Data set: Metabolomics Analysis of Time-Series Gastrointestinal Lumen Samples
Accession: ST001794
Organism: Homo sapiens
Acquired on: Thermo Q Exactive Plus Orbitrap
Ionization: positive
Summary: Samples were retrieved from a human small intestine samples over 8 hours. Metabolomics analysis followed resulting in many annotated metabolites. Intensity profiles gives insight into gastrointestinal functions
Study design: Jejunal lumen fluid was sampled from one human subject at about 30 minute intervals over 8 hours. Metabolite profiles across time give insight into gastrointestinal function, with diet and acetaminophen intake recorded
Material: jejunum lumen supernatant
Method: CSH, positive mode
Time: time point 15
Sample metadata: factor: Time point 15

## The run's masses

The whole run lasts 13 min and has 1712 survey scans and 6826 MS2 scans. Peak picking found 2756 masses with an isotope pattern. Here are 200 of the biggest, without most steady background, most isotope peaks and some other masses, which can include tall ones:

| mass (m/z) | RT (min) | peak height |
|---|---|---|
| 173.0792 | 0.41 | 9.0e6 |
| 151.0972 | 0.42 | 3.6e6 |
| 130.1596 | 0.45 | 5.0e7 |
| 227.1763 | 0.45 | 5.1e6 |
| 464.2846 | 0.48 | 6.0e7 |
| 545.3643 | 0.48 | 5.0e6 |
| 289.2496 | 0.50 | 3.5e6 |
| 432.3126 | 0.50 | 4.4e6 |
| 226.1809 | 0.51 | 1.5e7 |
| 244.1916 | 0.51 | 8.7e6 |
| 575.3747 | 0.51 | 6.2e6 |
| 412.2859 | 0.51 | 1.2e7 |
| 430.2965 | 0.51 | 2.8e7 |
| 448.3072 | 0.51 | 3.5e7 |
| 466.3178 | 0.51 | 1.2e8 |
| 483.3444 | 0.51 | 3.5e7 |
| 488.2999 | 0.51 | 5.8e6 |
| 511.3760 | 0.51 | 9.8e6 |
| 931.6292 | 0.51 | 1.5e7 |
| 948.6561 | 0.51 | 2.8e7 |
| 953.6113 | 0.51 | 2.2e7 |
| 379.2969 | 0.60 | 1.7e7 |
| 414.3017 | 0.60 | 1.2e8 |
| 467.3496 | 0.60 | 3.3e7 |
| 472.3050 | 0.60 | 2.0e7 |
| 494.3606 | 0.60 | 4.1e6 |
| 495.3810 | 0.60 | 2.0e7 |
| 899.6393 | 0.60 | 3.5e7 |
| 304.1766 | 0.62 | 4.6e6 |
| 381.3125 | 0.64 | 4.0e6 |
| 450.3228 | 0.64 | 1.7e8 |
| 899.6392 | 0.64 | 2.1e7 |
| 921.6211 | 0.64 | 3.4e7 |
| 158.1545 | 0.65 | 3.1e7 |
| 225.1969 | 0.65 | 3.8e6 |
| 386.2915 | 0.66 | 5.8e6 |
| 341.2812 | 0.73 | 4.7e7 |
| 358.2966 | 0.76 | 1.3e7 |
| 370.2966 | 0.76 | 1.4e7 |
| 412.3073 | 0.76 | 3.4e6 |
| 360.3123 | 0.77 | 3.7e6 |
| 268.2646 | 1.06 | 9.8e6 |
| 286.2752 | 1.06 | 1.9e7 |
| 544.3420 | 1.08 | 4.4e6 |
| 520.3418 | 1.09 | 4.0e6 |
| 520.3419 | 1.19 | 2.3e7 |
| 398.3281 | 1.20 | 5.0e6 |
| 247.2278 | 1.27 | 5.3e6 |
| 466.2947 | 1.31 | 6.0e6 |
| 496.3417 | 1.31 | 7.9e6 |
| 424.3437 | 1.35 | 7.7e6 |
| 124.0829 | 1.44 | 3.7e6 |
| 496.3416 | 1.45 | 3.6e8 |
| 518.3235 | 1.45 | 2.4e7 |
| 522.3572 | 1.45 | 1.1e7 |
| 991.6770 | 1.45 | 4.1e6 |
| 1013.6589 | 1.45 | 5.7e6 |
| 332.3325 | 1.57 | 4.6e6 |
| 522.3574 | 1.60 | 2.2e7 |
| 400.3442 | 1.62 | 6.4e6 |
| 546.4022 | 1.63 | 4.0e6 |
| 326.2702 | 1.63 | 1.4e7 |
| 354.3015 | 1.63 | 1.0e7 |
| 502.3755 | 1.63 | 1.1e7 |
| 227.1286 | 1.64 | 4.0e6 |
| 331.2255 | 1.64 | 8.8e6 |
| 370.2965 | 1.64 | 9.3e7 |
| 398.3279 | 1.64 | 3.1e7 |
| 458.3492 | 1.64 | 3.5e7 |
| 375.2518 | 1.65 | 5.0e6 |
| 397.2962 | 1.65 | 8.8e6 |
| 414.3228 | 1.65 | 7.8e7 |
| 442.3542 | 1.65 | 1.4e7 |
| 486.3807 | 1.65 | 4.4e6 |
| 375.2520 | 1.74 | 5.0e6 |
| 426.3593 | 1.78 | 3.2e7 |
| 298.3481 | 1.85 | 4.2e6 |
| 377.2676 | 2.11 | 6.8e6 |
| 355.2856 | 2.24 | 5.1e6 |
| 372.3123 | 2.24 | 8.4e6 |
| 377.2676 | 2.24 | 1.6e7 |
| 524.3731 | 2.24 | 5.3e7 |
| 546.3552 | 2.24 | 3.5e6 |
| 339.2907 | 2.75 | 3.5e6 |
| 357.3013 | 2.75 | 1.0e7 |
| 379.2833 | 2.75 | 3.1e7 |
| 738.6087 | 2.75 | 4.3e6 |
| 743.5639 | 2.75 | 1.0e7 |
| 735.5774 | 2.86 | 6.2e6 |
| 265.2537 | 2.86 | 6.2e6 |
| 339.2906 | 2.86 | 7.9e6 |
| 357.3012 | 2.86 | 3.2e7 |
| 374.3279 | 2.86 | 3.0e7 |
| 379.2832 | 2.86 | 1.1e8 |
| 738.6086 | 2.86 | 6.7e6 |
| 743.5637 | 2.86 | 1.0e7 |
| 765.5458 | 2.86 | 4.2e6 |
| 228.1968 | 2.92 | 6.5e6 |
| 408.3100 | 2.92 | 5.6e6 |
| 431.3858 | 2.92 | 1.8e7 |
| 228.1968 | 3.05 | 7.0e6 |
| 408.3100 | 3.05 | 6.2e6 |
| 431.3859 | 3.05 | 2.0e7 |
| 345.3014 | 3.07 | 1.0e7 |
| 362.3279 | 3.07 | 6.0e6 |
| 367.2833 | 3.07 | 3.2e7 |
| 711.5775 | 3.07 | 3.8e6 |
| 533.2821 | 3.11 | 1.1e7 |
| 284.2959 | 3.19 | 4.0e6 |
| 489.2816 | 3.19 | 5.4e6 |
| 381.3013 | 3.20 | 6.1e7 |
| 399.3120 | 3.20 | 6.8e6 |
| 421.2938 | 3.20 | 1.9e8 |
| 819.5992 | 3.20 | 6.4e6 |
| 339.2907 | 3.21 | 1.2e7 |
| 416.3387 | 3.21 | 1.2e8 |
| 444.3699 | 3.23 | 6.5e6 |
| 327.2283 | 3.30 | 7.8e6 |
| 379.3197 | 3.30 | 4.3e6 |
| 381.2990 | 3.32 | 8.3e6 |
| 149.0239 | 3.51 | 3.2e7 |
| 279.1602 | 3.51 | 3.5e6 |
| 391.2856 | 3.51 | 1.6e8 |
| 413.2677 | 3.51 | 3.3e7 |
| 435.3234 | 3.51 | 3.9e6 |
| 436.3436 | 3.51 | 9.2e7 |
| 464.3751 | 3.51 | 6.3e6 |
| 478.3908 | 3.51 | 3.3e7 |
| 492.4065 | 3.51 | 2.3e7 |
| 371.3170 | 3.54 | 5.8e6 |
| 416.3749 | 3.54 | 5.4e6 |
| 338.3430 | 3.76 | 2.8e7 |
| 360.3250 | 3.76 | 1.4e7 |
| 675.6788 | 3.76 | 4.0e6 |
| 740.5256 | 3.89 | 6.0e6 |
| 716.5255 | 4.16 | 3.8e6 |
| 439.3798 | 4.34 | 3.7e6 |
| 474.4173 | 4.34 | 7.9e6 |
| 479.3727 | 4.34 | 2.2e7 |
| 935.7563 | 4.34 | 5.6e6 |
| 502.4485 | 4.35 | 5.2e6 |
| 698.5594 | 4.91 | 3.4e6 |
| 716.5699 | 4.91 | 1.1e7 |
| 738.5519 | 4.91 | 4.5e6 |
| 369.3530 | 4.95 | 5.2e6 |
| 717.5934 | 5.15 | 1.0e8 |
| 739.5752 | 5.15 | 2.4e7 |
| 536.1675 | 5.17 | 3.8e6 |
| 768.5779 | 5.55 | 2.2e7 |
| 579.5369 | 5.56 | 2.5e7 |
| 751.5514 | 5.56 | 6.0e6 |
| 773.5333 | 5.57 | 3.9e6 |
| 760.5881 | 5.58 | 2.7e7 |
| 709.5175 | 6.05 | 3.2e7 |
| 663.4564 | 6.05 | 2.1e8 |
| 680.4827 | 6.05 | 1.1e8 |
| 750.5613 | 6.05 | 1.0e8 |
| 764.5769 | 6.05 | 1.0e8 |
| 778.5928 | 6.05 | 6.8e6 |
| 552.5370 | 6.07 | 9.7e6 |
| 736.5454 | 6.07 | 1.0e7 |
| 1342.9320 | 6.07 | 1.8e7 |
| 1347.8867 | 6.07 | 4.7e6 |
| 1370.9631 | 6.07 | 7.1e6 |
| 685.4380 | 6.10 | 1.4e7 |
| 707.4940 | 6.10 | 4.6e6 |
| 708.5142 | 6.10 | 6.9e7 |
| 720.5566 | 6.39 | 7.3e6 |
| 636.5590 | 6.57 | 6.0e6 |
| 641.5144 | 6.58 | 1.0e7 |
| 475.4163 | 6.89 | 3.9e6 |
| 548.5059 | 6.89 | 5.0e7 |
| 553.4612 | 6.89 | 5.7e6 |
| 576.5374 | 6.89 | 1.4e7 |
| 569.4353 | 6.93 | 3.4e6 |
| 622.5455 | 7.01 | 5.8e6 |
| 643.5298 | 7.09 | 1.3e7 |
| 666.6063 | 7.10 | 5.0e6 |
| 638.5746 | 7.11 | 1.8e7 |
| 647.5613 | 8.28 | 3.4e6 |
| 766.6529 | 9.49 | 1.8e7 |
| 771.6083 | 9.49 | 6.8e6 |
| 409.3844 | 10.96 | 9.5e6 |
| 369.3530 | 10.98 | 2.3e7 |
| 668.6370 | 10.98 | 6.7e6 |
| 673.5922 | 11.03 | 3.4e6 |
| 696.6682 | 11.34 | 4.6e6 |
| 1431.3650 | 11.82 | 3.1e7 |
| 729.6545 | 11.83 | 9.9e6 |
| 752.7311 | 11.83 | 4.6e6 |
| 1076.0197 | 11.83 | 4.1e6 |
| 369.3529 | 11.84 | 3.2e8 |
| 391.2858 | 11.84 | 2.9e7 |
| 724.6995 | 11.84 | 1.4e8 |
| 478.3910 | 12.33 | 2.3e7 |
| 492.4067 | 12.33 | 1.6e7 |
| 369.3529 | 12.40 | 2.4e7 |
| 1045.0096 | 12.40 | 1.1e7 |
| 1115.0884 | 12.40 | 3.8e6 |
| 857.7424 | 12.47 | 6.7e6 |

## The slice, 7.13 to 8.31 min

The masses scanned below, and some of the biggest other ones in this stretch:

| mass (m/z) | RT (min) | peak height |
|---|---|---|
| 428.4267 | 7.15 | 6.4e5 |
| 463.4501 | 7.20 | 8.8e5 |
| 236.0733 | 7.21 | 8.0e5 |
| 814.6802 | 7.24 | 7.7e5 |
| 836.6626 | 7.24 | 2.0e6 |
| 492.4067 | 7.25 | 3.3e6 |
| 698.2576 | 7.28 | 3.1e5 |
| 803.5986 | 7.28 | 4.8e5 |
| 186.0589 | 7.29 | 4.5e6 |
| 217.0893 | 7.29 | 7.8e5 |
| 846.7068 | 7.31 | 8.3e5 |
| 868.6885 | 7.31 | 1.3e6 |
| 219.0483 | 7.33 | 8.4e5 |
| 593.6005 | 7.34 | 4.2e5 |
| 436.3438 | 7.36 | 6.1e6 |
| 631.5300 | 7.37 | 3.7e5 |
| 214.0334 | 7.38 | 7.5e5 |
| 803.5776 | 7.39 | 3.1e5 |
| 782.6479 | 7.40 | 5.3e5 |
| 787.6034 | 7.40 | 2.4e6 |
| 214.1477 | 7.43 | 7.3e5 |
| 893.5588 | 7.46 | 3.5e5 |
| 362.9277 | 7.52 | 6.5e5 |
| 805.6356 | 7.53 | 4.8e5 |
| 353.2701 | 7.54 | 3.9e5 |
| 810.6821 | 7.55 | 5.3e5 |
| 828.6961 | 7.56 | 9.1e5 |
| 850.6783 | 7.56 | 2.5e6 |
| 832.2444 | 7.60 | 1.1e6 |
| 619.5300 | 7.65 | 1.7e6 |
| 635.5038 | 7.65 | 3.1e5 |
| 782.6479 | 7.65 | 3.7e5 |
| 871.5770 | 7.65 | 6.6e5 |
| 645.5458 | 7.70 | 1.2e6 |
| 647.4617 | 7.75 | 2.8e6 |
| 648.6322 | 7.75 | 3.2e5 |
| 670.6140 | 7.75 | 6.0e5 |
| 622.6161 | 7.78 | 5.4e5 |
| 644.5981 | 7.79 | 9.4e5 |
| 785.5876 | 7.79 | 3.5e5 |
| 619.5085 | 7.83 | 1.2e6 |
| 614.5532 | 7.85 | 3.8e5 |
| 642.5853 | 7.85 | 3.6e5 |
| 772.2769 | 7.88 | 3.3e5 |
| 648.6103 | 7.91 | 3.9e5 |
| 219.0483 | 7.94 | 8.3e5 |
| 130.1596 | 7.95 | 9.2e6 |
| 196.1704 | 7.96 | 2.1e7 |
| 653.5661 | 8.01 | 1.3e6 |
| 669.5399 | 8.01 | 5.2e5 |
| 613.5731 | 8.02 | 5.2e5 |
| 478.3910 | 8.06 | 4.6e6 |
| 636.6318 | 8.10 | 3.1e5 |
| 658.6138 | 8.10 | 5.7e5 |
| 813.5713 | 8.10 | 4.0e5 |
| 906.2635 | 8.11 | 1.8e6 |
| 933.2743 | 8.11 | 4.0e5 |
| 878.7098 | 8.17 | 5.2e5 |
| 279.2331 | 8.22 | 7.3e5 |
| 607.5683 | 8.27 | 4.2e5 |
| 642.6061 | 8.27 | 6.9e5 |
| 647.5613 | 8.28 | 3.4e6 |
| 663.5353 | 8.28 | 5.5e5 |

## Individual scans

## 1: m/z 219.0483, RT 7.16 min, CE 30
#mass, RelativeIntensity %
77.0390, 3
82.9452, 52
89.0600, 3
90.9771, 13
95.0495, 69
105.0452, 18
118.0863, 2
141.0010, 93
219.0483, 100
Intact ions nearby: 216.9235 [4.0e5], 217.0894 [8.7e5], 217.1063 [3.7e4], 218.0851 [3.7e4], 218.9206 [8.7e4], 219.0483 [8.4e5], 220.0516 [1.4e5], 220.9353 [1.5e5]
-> Likely Diphenylsulfone, O=S(=O)(c1ccccc1)c1ccccc1 (C12H10O2S, [M+H]+). Class: Benzene and substituted derivatives.
Candidates for C12H10O2S [M+H]+, with the chance of each: 0.86 Diphenylsulfone, O=S(=O)(c1ccccc1)c1ccccc1; 0.14 not listed
Assigned peaks: 95.0495 C6H7O+; 141.0010 C6H5O2S+ (piece *S(=O)(=O)c1ccccc1); 219.0483 C12H11O2S+ (precursor)

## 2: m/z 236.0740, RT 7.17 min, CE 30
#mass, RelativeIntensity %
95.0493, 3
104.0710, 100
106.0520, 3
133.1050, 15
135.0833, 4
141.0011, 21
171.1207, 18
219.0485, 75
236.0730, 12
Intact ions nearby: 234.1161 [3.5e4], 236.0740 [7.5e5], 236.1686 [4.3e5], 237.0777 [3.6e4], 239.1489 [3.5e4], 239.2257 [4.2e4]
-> Tentative composition C12H14NO2S+. This ion alone may not settle the call.
Assigned peaks: 141.0011 C6H5O2S+ (loss of C6H9N); 219.0485 C12H11O2S+ (loss of NH3); 236.0730 C12H14NO2S+ (precursor)

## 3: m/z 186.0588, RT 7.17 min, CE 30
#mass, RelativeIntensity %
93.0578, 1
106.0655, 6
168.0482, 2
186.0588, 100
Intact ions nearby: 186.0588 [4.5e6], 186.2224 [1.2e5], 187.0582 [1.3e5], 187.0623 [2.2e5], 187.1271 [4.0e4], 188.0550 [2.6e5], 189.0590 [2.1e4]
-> Tentative composition C8H12NO2S+. The call may need more than this one scan.
Assigned peaks: 93.0578 C6H7N+•; 106.0655 C7H8N+ (loss of CH4O2S); 168.0482 C8H10NOS+ (loss of H2O); 186.0588 C8H12NO2S+ (precursor)

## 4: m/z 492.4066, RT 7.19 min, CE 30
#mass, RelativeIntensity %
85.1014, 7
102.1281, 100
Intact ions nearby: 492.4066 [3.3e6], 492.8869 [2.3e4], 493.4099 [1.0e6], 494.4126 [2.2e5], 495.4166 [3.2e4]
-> Tentative composition C30H54NO4+.
Assigned peaks: 85.1014 C6H13+

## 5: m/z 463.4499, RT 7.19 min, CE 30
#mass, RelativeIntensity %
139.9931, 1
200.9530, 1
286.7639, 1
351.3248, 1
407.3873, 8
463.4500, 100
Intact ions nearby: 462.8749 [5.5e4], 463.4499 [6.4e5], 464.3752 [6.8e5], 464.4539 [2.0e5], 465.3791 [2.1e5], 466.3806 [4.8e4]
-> Tentative composition C27H55N6+.
Candidates for C27H54N6 [M+H]+, with the chance of each: 0.35 CCCCN(CCCC)c1nc(N(CCCC)CCCC)nc(N(CCCC)CCCC)n1; 0.65 not listed
Assigned peaks: 351.3248 C19H39N6+; 407.3873 C23H47N6+ (loss of C4H8); 463.4500 C27H55N6+ (precursor)

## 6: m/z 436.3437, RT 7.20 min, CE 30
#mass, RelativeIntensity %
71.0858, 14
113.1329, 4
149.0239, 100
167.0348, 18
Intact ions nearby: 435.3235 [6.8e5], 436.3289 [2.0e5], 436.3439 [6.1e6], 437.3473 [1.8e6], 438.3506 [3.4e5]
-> C26H46NO4+; most likely C26H42O4 as [M+NH4]+. No structure assigned.
Candidates for C26H42O4 [M+NH4]+, with the chance of each: 0.11 Dinonyl phthalate, CCCCCCCCCOC(=O)c1ccccc1C(=O)OCCCCCCCCC; 0.05 Octyl decyl phthalate, CCCCCCCCCCOC(=O)c1ccccc1C(=O)OCCCCCCCC; 0.04 1-O-heptyl 2-O-undecyl benzene-1,2-dicarboxylate, CCCCCCCCCCCOC(=O)c1ccccc1C(=O)OCCCCCCC; 0.03 bis(2-ethylheptyl) benzene-1,2-dicarboxylate, CCCCCC(CC)COC(=O)c1ccccc1C(=O)OCC(CC)CCCCC; 0.77 not listed
Assigned peaks: 71.0858 C5H11+; 149.0239 C8H5O3+; 167.0348 C8H7O4+

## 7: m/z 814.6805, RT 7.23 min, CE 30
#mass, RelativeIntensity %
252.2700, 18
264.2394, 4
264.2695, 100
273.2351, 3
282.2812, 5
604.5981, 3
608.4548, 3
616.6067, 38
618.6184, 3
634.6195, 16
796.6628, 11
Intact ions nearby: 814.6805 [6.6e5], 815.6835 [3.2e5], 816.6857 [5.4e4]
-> C47H92NO9+; most likely C47H91NO9 as [M+H]+. No structure assigned.
Assigned peaks: 252.2700 C17H34N+; 264.2695 C18H34N+

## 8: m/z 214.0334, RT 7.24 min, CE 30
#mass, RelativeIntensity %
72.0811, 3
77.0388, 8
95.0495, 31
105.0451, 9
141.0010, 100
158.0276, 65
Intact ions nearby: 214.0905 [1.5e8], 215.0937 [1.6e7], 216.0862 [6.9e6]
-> No formula scored well. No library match. The spectrum may be mixed.

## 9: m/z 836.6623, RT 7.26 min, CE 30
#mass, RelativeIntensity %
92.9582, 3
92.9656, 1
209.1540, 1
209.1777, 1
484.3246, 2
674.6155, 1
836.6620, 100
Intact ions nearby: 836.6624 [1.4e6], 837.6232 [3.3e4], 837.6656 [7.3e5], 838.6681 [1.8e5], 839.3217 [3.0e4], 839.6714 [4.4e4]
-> Appears at about the same time as scan 7, and the two masses fit one molecule, C47H91NO9, as [M+H]+ there and [M+Na]+ here. The ion is then C47H91NNaO9+.

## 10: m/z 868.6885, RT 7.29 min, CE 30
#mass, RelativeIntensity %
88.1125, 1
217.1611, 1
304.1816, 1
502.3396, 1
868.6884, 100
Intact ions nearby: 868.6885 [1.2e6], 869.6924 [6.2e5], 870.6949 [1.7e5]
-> [M+Na]+ of HexCer 42:0;O4, C48H95NO10. This ion alone may not settle the call.
Assigned peaks: 88.1125 C5H14N+; 502.3396 C26H48NO8+; 868.6884 C48H95NNaO10+ (precursor)

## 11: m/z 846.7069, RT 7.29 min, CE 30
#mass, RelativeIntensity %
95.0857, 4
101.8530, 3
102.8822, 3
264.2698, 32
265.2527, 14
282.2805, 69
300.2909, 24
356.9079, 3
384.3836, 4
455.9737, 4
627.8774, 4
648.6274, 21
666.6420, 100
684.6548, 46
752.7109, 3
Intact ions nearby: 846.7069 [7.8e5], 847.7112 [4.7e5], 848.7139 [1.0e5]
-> Appears at about the same time as scan 10, and the two masses fit one molecule, C48H95NO10, as [M+Na]+ there and [M+H]+ here. That would make the ion C48H96NO10+.
Assigned peaks: 95.0857 C7H11+; 264.2698 C18H34N+; 265.2527 C18H33O+; 282.2805 C18H36NO+; 300.2909 C18H38NO2+; 666.6420 C42H84NO4+

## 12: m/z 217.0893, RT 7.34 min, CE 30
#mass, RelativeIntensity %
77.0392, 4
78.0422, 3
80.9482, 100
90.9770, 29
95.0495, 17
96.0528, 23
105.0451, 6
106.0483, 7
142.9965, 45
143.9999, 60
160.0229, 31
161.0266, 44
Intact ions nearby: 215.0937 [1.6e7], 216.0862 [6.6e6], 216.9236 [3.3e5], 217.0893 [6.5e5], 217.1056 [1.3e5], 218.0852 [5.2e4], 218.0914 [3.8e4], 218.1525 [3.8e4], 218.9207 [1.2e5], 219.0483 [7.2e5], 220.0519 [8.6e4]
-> Losses from the precursor: C4H8 to 161.0266. By mass alone: 95.0495 C6H7O+. No formula scored well. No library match.

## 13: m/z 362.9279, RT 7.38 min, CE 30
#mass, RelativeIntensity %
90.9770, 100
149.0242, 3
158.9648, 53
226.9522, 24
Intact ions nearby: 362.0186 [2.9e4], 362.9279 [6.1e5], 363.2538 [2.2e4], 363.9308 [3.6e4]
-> Likely salt cluster ion.

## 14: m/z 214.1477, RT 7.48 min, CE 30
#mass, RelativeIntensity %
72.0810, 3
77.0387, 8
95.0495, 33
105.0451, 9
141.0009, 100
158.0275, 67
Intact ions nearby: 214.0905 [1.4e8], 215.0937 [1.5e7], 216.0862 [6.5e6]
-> No formula scored well. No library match. The spectrum may be mixed.

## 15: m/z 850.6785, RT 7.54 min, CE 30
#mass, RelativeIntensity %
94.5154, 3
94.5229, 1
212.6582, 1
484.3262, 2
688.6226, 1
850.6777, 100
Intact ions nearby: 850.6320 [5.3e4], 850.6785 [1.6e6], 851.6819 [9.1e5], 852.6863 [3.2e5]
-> The ion is C48H93NNaO9+. This ion alone may not settle the call.

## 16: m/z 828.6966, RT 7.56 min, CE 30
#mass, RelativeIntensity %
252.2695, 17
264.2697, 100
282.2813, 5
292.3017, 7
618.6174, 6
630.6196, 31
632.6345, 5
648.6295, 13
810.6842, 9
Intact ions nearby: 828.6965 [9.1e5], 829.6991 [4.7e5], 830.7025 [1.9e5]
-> C48H94NO9+; most likely C48H93NO9 as [M+H]+. No structure assigned. Class: Sphingolipids.
Assigned peaks: 252.2695 C17H34N+; 264.2697 C18H34N+; 292.3017 C20H38N+; 630.6196 C42H80NO2+; 632.6345 C42H82NO2+; 648.6295 C42H82NO3+; 810.6842 C48H92NO8+ (loss of H2O)

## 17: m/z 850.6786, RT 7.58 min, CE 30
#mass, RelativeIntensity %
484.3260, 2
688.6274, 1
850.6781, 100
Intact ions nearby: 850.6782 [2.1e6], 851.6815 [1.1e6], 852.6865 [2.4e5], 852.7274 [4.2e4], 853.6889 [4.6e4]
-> Elutes with scan 16, and the two masses fit one molecule, C48H93NO9, as [M+H]+ there and [M+Na]+ here. Probably HexCer 42:1;O3, C48H93NO9, as [M+Na]+. This ion alone may not settle the call.
Assigned peaks: 484.3260 C24H47NNaO7+; 688.6274 C44H82NO4+; 850.6781 C48H93NNaO9+ (precursor)

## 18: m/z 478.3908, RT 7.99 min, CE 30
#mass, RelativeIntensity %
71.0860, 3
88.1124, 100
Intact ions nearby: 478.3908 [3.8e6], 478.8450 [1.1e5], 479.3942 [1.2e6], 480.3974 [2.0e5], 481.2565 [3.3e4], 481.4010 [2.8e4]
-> The ion is C29H52NO4+.
Assigned peaks: 88.1124 C5H14N+

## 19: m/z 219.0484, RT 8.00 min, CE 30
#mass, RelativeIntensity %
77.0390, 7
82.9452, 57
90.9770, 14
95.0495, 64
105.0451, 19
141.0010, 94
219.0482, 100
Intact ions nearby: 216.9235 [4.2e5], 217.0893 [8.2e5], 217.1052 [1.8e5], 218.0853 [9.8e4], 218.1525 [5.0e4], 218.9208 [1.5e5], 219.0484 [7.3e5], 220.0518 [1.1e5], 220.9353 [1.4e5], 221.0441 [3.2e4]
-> Diphenylsulfone, O=S(=O)(c1ccccc1)c1ccccc1; C12H10O2S, [M+H]+. No standard was run. Class: Benzene and substituted derivatives.
Candidates for C12H10O2S [M+H]+, with the chance of each: 0.91 Diphenylsulfone, O=S(=O)(c1ccccc1)c1ccccc1; 0.09 not listed
Assigned peaks: 77.0390 C6H5+ phenyl; 95.0495 C6H7O+; 141.0010 C6H5O2S+ (piece *S(=O)(=O)c1ccccc1); 219.0482 C12H11O2S+ (precursor)

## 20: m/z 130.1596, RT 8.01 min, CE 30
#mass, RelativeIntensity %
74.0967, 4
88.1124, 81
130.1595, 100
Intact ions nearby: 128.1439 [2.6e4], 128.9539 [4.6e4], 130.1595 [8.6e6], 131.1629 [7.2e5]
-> The ion is C8H20N+. Class: Organonitrogen compounds.
Assigned peaks: 74.0967 C4H12N+ (loss of C4H8); 88.1124 C5H14N+ (loss of C3H6); 130.1595 C8H20N+ (precursor)

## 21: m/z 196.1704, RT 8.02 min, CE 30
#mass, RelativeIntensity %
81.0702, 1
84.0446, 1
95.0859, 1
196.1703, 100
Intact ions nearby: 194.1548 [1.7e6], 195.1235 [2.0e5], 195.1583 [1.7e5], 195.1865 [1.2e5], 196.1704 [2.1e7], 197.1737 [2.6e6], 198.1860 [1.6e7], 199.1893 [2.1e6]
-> The ion is C12H22NO+.
Assigned peaks: 81.0702 C6H9+; 84.0446 C4H6NO+; 95.0859 C7H11+; 196.1703 C12H22NO+ (precursor)

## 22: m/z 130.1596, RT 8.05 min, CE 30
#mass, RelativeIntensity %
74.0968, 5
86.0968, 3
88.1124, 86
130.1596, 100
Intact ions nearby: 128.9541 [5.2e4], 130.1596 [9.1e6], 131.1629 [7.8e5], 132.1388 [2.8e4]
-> The ion is C8H20N+. Class: Organonitrogen compounds.
Assigned peaks: 74.0968 C4H12N+ (loss of C4H8); 88.1124 C5H14N+ (loss of C3H6); 130.1596 C8H20N+ (precursor)

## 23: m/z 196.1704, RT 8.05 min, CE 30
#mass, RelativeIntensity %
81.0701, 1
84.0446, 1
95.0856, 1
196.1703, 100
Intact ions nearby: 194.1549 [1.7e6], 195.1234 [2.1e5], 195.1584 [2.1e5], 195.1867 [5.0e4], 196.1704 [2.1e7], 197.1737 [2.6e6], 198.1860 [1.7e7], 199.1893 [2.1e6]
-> The ion is C12H22NO+.
Assigned peaks: 81.0701 C6H9+; 84.0446 C4H6NO+; 95.0856 C7H11+; 196.1703 C12H22NO+ (precursor)

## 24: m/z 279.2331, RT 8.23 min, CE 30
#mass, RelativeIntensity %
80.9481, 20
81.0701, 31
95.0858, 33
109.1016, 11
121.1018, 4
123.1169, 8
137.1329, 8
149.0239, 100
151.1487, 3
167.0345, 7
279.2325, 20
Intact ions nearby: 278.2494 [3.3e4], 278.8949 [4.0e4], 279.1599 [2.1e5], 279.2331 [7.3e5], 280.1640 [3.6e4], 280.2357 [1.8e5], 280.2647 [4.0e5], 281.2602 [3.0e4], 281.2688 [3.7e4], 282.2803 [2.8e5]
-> The ion is C18H31O2+. Some main peaks are unassigned, so the spectrum may be mixed.

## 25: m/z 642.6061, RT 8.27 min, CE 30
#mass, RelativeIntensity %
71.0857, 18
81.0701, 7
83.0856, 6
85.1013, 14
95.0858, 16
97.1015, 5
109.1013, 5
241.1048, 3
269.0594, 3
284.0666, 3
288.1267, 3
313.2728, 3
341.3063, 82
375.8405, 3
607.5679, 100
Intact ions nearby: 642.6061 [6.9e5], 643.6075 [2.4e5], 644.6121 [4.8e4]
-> [M+NH4]+ of DG 18:0_18:0, C39H76O5 (rule-based lipid annotation).
Assigned peaks: 71.0857 C5H11+; 81.0701 C6H9+; 83.0856 C6H11+; 85.1013 C6H13+; 95.0858 C7H11+; 97.1015 C7H13+; 109.1013 C8H13+; 341.3063 C21H41O3+; 607.5679 C39H75O4+ (loss of H2O + NH3)

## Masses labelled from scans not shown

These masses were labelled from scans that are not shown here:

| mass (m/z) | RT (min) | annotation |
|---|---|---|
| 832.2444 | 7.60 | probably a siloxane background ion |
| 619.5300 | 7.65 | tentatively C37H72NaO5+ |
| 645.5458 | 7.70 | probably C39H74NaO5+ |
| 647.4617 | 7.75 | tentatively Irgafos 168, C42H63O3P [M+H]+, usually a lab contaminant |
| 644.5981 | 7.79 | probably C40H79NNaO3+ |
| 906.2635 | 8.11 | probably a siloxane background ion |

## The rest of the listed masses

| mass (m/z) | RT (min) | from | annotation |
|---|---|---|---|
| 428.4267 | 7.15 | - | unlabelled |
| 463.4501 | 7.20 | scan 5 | tentatively C27H55N6+ |
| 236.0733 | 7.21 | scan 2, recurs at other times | tentatively C12H14NO2S+ (perhaps background, or a peak's tail) |
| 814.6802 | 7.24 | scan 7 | probably C47H91NO9 [M+H]+ |
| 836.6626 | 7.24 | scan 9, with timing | probably [M+Na]+ of the molecule that gives 814.6802 (C47H91NO9) |
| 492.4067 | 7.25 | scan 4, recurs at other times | tentatively C30H54NO4+ (perhaps background, or a peak's tail) |
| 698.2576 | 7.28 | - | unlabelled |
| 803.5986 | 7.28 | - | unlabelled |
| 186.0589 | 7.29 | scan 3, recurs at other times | tentatively C8H12NO2S+ (perhaps background, or a peak's tail) |
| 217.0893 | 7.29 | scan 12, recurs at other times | unlabelled (perhaps background, or a peak's tail) |
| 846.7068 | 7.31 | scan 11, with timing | probably [M+H]+ of the molecule that gives 868.6885 (likely HexCer 42:0;O4) |
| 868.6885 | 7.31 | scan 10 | likely HexCer 42:0;O4, C48H95NO10 [M+Na]+ |
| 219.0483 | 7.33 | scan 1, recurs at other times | likely Diphenylsulfone, C12H10O2S [M+H]+, usually a lab contaminant (perhaps background, or a peak's tail) |
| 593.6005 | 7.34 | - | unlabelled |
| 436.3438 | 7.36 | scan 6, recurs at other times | probably C26H42O4 [M+NH4]+ (perhaps background, or a peak's tail) |
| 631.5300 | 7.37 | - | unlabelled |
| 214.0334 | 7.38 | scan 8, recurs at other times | unlabelled (perhaps background, or a peak's tail) |
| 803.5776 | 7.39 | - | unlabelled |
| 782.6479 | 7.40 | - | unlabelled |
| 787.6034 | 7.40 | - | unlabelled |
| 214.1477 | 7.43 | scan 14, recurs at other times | unlabelled (perhaps background, or a peak's tail) |
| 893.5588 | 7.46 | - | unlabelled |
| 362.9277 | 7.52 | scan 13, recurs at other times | probably a salt cluster ion (perhaps background, or a peak's tail) |
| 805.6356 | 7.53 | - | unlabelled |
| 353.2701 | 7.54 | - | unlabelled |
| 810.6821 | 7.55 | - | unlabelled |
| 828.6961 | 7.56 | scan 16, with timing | probably [M+H]+ of the molecule that gives 850.6783 (likely HexCer 42:1;O3) |
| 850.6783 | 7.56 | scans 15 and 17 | likely HexCer 42:1;O3, C48H93NO9 [M+Na]+ |
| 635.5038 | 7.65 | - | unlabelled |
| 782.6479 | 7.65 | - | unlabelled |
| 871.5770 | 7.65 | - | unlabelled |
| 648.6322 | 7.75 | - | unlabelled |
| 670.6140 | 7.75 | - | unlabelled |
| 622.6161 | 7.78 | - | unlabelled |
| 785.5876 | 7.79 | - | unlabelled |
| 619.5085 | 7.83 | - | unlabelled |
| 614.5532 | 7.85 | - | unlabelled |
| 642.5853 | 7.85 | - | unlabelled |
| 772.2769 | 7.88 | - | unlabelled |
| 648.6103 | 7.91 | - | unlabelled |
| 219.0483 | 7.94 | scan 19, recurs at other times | Diphenylsulfone, C12H10O2S [M+H]+, usually a lab contaminant (perhaps background, or a peak's tail) |
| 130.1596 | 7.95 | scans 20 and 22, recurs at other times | C8H20N+ (perhaps background, or a peak's tail) |
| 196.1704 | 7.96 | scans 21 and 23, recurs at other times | C12H22NO+ (perhaps background, or a peak's tail) |
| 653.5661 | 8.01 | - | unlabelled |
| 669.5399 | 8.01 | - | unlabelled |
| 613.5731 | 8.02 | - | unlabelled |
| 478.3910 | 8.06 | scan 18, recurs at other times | C29H52NO4+ (perhaps background, or a peak's tail) |
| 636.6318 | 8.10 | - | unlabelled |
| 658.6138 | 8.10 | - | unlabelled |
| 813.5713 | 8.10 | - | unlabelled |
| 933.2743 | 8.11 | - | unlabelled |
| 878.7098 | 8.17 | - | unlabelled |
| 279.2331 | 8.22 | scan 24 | probably C18H31O2+ (the spectrum may be mixed) |
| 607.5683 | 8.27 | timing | probably [M+H-H2O]+ of the molecule that gives 642.6061 (DG 18:0_18:0) |
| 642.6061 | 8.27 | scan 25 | DG 18:0_18:0, C39H76O5 [M+NH4]+ |
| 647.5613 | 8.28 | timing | probably [M+Na]+ of the molecule that gives 642.6061 (DG 18:0_18:0) |
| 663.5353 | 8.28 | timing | probably [M+K]+ of the molecule that gives 642.6061 (DG 18:0_18:0) |

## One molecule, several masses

- At 7.24 min, 2 masses probably come from one molecule, C47H91NO9: 814.6802 [M+H]+ and 836.6626 [M+Na]+.
- At 7.31 min, 2 masses probably come from one molecule, likely HexCer 42:0;O4 (C48H95NO10): 868.6885 [M+Na]+ and 846.7068 [M+H]+.
- At 7.56 min, 2 masses probably come from one molecule, likely HexCer 42:1;O3 (C48H93NO9): 850.6783 [M+Na]+ and 828.6961 [M+H]+.
- At 8.27 min, 4 masses probably come from one molecule, DG 18:0_18:0 (C39H76O5): 642.6061 [M+NH4]+, 647.5613 [M+Na]+, 663.5353 [M+K]+ and 607.5683 [M+H-H2O]+.